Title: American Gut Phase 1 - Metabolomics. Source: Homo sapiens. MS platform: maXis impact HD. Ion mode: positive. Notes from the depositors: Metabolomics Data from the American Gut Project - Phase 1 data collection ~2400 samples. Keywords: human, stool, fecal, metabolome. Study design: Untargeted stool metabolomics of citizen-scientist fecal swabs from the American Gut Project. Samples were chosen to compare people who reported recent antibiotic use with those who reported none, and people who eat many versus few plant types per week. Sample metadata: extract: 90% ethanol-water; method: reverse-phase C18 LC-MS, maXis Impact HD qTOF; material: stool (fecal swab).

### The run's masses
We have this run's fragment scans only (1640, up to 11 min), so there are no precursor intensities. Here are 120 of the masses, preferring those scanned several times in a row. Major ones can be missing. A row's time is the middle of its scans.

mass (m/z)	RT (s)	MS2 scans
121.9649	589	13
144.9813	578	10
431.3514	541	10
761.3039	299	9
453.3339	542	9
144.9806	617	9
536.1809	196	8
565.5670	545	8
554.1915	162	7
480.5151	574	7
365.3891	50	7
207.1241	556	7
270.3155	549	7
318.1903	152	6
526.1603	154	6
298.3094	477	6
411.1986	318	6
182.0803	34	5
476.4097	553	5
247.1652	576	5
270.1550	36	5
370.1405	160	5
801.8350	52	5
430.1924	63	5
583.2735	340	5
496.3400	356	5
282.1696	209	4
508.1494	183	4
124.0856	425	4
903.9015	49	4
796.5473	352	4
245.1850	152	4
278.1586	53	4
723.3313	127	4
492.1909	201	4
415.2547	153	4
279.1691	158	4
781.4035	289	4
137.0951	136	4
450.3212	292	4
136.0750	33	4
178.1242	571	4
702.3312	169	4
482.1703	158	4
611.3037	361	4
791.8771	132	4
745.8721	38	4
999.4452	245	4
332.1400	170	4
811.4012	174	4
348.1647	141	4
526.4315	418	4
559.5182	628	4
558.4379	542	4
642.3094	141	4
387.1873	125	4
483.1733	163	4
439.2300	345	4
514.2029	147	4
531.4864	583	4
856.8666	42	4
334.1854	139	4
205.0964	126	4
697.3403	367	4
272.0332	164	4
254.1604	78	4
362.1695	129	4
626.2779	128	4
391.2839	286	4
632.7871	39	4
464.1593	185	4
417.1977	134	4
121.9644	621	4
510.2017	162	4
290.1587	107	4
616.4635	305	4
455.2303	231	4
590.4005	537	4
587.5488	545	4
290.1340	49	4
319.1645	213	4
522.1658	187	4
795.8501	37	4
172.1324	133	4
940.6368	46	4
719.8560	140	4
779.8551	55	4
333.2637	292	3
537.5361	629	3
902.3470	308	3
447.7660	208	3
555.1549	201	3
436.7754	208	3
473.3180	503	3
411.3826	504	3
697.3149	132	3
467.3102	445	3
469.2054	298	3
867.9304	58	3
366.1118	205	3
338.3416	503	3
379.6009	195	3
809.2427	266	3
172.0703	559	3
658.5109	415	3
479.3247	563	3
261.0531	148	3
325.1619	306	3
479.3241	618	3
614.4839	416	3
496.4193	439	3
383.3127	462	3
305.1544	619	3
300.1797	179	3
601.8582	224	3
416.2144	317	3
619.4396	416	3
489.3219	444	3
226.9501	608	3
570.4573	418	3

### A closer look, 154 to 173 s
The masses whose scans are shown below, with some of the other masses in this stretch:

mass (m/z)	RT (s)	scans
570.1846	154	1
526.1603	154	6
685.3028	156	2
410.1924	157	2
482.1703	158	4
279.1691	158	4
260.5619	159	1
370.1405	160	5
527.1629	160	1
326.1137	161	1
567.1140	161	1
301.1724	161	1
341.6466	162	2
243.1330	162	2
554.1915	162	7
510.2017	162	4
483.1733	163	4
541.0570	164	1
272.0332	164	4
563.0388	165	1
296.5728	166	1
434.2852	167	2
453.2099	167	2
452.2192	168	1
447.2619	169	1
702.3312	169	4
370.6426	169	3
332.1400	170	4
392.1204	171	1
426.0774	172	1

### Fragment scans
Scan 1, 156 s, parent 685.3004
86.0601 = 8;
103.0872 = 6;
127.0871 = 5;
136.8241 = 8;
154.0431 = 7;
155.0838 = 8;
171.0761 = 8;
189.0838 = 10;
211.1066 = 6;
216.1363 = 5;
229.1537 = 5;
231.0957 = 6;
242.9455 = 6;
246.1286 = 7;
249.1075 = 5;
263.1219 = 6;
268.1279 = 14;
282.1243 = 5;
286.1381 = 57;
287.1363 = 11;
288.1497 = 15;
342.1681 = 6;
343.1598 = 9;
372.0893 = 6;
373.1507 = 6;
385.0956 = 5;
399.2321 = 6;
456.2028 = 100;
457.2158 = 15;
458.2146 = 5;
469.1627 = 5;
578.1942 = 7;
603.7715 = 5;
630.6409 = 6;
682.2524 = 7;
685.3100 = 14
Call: By mass alone: 171.0761 C7H11N2O3+, 103.0872 C4H11N2O+, 86.0601 C4H8NO+.

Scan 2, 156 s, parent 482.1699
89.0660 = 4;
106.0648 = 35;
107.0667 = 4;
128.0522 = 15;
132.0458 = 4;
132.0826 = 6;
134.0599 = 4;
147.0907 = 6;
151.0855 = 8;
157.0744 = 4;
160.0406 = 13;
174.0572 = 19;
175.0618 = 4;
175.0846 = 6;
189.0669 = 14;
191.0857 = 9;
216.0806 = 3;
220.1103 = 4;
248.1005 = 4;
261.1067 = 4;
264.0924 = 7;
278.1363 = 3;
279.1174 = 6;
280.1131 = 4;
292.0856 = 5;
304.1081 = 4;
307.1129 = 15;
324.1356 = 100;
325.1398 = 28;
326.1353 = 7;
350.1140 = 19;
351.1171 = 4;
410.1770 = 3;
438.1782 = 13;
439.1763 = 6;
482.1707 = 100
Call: C20H28N5O7S+; most likely C20H27N5O7S as [M+H]+. No structure assigned.
Peaks: 106.0648 C7H8N+; 128.0522 C6H10NS+; 147.0907 C9H11N2+; 151.0855 C8H11N2O+; 174.0572 C7H12NO2S+; 191.0857 C15H11+; 279.1174 C10H19N2O7+; 438.1782 C19H28N5O5S+ (CO2 lost); 482.1707 precursor

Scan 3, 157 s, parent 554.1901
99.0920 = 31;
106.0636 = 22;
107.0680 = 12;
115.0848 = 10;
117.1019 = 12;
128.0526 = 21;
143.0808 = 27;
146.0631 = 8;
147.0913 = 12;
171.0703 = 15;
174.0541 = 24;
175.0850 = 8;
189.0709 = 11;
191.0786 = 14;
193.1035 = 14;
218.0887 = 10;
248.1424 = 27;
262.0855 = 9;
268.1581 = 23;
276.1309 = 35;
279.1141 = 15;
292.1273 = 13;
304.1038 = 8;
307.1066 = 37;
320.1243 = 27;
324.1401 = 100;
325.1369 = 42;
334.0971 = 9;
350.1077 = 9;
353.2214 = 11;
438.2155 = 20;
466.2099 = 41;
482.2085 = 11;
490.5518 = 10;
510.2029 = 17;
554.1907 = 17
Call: C23H32N5O9S+; most likely C23H31N5O9S as [M+H]+. No structure assigned.
Ranked candidates for C23H31N5O9S [M+H]+: CCN(CCNC(=O)NC(C(=O)NC(C(=O)O)C1NC(C(=O)O)C(C)(C)S1)c1ccccc1)C(=O)C(=O)O 28%; none of these 72%
Peaks: 99.0920 C5H11N2+; 117.1019 C5H13N2O+; 128.0526 C6H10NS+; 143.0808 C6H11N2O2+; 146.0631 C6H12NOS+; 147.0913 C9H11N2+; 171.0703 C6H11N4S+; 174.0541 C10H8NO2+; 193.1035 C12H17S+; 218.0887 C6H12N5O4+; 350.1077 C14H16N5O6+; 353.2214 C22H29N2O2+; 438.2155 C20H32N5O4S+; 466.2099 C21H32N5O5S+ (C2O4 lost); 482.2085 C21H32N5O6S+ (C2O3 lost); 510.2029 C22H32N5O7S+ (CO2 lost); 554.1907 precursor

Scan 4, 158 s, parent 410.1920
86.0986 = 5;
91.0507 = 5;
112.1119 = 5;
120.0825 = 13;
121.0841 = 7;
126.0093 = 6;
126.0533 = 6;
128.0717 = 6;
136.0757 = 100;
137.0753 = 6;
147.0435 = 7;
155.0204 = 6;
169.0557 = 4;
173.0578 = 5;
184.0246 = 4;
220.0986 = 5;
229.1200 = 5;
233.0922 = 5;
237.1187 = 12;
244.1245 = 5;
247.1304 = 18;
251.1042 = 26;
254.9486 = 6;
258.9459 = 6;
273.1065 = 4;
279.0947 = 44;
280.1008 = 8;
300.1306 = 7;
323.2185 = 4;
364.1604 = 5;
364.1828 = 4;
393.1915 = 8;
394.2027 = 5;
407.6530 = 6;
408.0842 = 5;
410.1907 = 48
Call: Ion formula probably C19H28N3O7+.
Ranked candidates for C19H27N3O7 [M+H]+: Tyr-Asp-Ile, CCC(C)C(NC(=O)C(CC(=O)O)NC(=O)C(N)Cc1ccc(O)cc1)C(=O)O 19%; Tyr-Asp-Leu, CC(C)CC(NC(=O)C(CC(=O)O)NC(=O)C(N)Cc1ccc(O)cc1)C(=O)O 11%; Asp-Tyr-Ile, CCC(C)C(NC(=O)C(Cc1ccc(O)cc1)NC(=O)C(N)CC(=O)O)C(=O)O 9%; Asp-Tyr-Leu, CC(C)CC(NC(=O)C(Cc1ccc(O)cc1)NC(=O)C(N)CC(=O)O)C(=O)O 5%; Tyr-Leu-Asp, CC(C)CC(NC(=O)C(N)Cc1ccc(O)cc1)C(=O)NC(CC(=O)O)C(=O)O 4%; none of these 52%
Peaks: 91.0507 C2H7N2O2+; 112.1119 C7H14N+; 136.0757 C8H10NO+; 147.0435 C9H7O2+; 184.0246 C7H6NO5+; 233.0922 C12H13N2O3+; 247.1304 C13H17N3O2+•; 273.1065 C11H17N2O6+; 410.1907 precursor

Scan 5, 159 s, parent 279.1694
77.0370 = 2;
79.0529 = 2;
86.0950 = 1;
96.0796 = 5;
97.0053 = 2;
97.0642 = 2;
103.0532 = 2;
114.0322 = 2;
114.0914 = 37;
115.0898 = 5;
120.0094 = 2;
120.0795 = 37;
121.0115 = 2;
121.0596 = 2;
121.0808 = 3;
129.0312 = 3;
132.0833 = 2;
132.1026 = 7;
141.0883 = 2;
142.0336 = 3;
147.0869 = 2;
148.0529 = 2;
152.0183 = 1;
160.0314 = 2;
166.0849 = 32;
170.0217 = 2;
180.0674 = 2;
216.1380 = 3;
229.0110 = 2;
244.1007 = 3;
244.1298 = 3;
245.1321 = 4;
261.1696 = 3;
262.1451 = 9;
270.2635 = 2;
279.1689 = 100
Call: C15H23N2O3+; most likely C15H22N2O3 as [M+H]+. No structure assigned. Likely class: Carboxylic acids and derivatives.
Ranked candidates for C15H22N2O3 [M+H]+: 2-(5-aminohexanoylamino)-3-phenylpropanoic acid, CC(N)CCCC(=O)NC(Cc1ccccc1)C(=O)O 13%; 2-(6-aminohexanoylamino)-3-phenylpropanoic acid, NCCCCCC(=O)NC(Cc1ccccc1)C(=O)O (in silico) 11%; 2-[(5-amino-4-methylpentanoyl)amino]-3-phenylpropanoic acid, CC(CN)CCC(=O)NC(Cc1ccccc1)C(=O)O 3%; none of these 73%
Peaks: 96.0796 C6H10N+; 97.0642 C6H9O+; 103.0532 C8H7+; 114.0914 C6H12NO+; 121.0596 C3H9N2O3+; 132.1026 C6H14NO2+; 166.0849 C9H12NO2+; 216.1380 C14H18NO+ (CH5NO2 lost); 279.1689 precursor

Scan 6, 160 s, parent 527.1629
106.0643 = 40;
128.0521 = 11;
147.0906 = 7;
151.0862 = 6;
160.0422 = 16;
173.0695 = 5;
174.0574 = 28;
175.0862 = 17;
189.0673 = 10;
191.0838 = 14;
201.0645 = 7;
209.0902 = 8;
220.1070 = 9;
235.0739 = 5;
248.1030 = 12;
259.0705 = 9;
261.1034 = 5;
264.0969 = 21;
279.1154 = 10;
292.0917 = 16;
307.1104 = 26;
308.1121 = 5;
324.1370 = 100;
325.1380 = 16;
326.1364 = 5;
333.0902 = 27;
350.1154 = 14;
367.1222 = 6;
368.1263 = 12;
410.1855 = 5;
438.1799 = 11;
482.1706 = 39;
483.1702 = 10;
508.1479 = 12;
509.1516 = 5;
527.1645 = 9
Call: Precursor loses CO2 to 483.1702. By mass alone: 147.0906 C9H11N2+, 106.0643 C7H8N+.

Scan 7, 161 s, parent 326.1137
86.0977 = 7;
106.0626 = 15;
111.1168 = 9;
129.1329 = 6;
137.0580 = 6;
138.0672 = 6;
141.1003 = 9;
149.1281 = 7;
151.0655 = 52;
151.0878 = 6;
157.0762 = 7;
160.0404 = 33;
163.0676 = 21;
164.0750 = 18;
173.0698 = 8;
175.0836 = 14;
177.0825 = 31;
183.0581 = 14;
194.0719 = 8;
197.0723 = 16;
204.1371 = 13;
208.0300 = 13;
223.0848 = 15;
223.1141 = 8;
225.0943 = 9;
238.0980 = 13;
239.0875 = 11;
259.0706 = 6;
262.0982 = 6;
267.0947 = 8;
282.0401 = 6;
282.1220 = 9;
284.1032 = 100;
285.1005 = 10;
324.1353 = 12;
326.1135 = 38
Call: [M+H]+ of C14H16FN3O5, probably CC(=O)NCC1CN(c2ccc(NCC(=O)O)c(F)c2)C(=O)O1.
Ranked candidates for C14H16FN3O5 [M+H]+: CC(=O)NCC1CN(c2ccc(NCC(=O)O)c(F)c2)C(=O)O1 71%; none of these 29%
Peaks: 111.1168 C8H15+; 138.0672 C3H9FN3O2+; 151.0655 C8H8FN2+; 151.0878 C5H12FN2O2+; 160.0404 C6H7FNO3+; 164.0750 C9H9FN2+•; 173.0698 C10H9N2O+; 177.0825 C10H10FN2+; 194.0719 C9H9FN3O+; 197.0723 C9H10FN2O2+; 262.0982 C13H13FN3O2+ (CH2O2 + H2O lost); 284.1032 C12H15FN3O4+ (C2H2O lost); 326.1135 precursor

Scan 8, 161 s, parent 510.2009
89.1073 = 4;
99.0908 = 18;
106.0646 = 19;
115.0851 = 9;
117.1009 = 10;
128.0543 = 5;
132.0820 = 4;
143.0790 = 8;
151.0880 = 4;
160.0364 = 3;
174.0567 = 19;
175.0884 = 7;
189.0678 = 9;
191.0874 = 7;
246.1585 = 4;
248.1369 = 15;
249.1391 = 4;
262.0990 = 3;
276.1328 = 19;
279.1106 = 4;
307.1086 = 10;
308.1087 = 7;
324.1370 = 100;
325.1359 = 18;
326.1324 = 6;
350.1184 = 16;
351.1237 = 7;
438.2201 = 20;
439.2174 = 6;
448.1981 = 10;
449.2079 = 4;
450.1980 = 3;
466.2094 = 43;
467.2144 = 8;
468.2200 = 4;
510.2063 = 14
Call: Ion formula probably C22H32N5O7S+.
Peaks: 99.0908 C5H11N2+; 106.0646 C7H8N+; 191.0874 C12H15S+; 246.1585 C14H20N3O+; 276.1328 C14H18N3O3+; 308.1087 C19H18NOS+; 324.1370 C15H22N3O3S+; 325.1359 C19H21N2OS+; 438.2201 C21H32N3O7+ (CN2S lost); 439.2174 C20H31N4O7+ (C2HNS lost); 466.2094 C21H32N5O5S+ (CO2 lost); 510.2063 precursor

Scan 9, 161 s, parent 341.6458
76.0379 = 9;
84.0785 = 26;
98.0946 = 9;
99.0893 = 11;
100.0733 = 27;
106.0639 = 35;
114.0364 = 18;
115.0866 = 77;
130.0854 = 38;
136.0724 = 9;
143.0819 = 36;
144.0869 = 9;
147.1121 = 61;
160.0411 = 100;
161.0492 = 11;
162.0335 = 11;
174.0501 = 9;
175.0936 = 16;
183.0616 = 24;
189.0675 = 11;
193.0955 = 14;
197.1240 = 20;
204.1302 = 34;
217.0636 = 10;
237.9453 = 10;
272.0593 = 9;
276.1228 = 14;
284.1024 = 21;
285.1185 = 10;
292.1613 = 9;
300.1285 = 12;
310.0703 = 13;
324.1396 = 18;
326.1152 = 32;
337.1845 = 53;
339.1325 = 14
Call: By mass alone: 115.0866 C5H11N2O+.

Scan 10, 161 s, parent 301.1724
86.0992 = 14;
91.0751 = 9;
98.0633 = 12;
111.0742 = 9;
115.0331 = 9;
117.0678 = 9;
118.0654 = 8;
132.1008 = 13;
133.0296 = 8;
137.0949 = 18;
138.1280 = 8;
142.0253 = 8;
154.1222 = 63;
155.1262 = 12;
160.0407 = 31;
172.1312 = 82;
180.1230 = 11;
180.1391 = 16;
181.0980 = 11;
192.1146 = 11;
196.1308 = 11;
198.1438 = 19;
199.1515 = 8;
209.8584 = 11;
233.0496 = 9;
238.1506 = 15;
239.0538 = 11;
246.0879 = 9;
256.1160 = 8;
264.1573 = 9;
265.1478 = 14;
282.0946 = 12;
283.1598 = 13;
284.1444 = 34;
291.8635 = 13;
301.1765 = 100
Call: Precursor loses NH3 to 284.1444. By mass alone: 138.1280 C9H16N+, 118.0654 C8H8N+, 91.0751 C4H11O2+.

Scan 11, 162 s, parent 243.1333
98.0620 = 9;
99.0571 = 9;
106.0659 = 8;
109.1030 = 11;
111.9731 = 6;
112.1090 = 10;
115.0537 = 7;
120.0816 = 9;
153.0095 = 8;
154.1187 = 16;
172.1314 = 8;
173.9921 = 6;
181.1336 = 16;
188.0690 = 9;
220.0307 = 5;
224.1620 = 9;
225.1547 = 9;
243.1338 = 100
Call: Ion formula C11H19N2O4+; adduct and structure open. A better scan would help confirm this.

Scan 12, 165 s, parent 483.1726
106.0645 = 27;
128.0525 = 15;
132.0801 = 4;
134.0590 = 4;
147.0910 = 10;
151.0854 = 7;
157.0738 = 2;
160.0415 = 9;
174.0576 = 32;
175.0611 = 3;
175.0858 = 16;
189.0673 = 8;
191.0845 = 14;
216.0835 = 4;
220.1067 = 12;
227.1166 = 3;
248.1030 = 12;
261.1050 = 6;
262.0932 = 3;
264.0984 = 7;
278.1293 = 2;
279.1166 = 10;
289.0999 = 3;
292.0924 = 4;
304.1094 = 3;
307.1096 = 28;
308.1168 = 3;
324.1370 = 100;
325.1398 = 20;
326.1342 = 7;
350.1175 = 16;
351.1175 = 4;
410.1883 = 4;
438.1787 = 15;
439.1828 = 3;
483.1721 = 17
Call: By mass alone: 147.0910 C9H11N2+, 106.0645 C7H8N+.

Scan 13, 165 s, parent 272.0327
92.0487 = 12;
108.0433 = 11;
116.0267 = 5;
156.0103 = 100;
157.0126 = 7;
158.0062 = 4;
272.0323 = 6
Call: By mass alone: 92.0487 C6H6N+. Tentative formulas, best first: C9H10N3O5S+ 0.11.

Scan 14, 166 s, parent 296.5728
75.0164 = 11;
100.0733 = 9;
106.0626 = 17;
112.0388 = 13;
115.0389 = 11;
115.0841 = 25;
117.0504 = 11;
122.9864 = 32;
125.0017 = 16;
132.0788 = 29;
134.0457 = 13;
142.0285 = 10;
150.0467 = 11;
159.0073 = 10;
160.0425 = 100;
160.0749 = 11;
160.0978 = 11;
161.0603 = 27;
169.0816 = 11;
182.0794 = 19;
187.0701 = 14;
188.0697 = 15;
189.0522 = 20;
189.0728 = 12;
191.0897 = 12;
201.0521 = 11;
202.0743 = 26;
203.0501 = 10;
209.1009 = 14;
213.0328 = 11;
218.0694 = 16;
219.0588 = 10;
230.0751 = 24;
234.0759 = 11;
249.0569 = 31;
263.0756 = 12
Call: Unassigned.

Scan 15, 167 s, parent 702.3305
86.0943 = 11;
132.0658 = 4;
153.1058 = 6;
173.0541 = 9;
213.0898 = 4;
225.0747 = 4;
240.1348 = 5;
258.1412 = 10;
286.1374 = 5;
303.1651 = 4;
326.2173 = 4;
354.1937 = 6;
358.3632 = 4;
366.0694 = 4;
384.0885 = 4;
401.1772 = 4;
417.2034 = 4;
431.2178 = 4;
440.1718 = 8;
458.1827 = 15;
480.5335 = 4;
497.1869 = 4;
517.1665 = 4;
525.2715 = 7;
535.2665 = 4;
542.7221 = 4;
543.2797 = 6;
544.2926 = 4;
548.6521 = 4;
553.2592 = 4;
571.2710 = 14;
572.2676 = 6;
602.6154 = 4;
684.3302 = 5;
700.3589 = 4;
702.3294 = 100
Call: C29H48N7O13+; most likely C29H47N7O13 as [M+H]+. No structure assigned. A better scan would help confirm this.
Peaks: 132.0658 C5H10NO3+; 213.0898 C14H13O2+; 225.0747 C11H13O5+; 240.1348 C11H18N3O3+; 258.1412 C6H20N5O6+; 303.1651 C12H23N4O5+; 431.2178 C23H31N2O6+; 440.1718 C13H26N7O10+; 458.1827 C13H28N7O11+; 497.1869 C21H29N4O10+; 702.3294 precursor

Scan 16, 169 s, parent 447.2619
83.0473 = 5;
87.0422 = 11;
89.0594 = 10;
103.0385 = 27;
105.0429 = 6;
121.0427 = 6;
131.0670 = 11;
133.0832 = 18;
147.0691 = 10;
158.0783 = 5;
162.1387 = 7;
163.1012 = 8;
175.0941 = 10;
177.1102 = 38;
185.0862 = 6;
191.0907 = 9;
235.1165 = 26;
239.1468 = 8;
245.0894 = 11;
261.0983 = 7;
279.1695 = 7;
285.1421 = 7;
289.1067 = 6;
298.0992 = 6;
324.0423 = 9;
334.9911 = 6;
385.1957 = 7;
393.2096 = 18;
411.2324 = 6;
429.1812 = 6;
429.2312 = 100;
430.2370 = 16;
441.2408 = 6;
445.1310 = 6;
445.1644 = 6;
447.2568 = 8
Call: By mass alone: 103.0385 C4H7O3+, 89.0594 C4H9O2+.

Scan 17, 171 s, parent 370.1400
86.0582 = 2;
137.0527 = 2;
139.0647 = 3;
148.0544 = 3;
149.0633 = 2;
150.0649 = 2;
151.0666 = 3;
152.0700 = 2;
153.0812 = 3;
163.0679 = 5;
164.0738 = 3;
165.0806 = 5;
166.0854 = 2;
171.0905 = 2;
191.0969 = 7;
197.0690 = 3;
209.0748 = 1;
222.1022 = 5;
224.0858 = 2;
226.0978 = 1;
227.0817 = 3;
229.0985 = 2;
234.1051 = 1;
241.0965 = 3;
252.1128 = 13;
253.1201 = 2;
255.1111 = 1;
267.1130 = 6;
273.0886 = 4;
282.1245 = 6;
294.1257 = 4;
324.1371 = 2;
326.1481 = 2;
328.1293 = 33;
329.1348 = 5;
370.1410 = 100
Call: Tentatively CC(=O)NCC1CN(c2ccc(NCCOCC(=O)O)c(F)c2)C(=O)O1 (C16H20FN3O6, [M+H]+).
Ranked candidates for C16H20FN3O6 [M+H]+: CC(=O)NCC1CN(c2ccc(NCCOCC(=O)O)c(F)c2)C(=O)O1 56%; CC(=O)NCC1CN(c2ccc(N(CCO)CC(=O)O)c(F)c2)C(=O)O1 8%; none of these 36%
Peaks: 150.0649 C7H8N3O+; 151.0666 C8H8FN2+; 152.0700 C8H10NO2+; 153.0812 C8H10FN2+; 171.0905 C11H11N2+; 191.0969 C11H12FN2+; 209.0748 C15H10F+; 224.0858 C15H11FN+; 229.0985 C10H14FN2O3+; 267.1130 C13H16FN2O3+; 273.0886 C11H14FN2O5+ (C5H7NO lost); 328.1293 C14H19FN3O5+ (C2H2O lost); 370.1410 precursor

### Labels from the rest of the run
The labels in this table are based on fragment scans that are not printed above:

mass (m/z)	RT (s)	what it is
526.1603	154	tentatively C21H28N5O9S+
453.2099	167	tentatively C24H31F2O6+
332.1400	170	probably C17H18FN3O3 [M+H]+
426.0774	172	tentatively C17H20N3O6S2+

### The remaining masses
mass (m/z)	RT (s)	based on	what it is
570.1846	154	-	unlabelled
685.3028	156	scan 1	unlabelled
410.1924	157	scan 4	tentatively C19H28N3O7+
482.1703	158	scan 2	probably C20H27N5O7S [M+H]+
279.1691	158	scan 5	probably C15H22N2O3 [M+H]+
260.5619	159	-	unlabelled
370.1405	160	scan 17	tentatively CC(=O)NCC1CN(c2ccc(NCCOCC(=O)O)c(F)c2)C(=O)O1, C16H20FN3O6 [M+H]+
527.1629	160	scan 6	unlabelled
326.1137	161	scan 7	likely CC(=O)NCC1CN(c2ccc(NCC(=O)O)c(F)c2)C(=O)O1, C14H16FN3O5 [M+H]+
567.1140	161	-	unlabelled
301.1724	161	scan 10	unlabelled
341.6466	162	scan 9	unlabelled
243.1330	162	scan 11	probably C11H19N2O4+
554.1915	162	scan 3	probably C23H31N5O9S [M+H]+
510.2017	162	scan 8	tentatively C22H32N5O7S+
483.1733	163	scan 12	unlabelled
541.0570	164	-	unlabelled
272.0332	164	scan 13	unlabelled
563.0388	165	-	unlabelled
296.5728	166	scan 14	unlabelled
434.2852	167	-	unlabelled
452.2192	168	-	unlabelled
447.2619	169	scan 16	unlabelled
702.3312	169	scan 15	probably C29H47N7O13 [M+H]+
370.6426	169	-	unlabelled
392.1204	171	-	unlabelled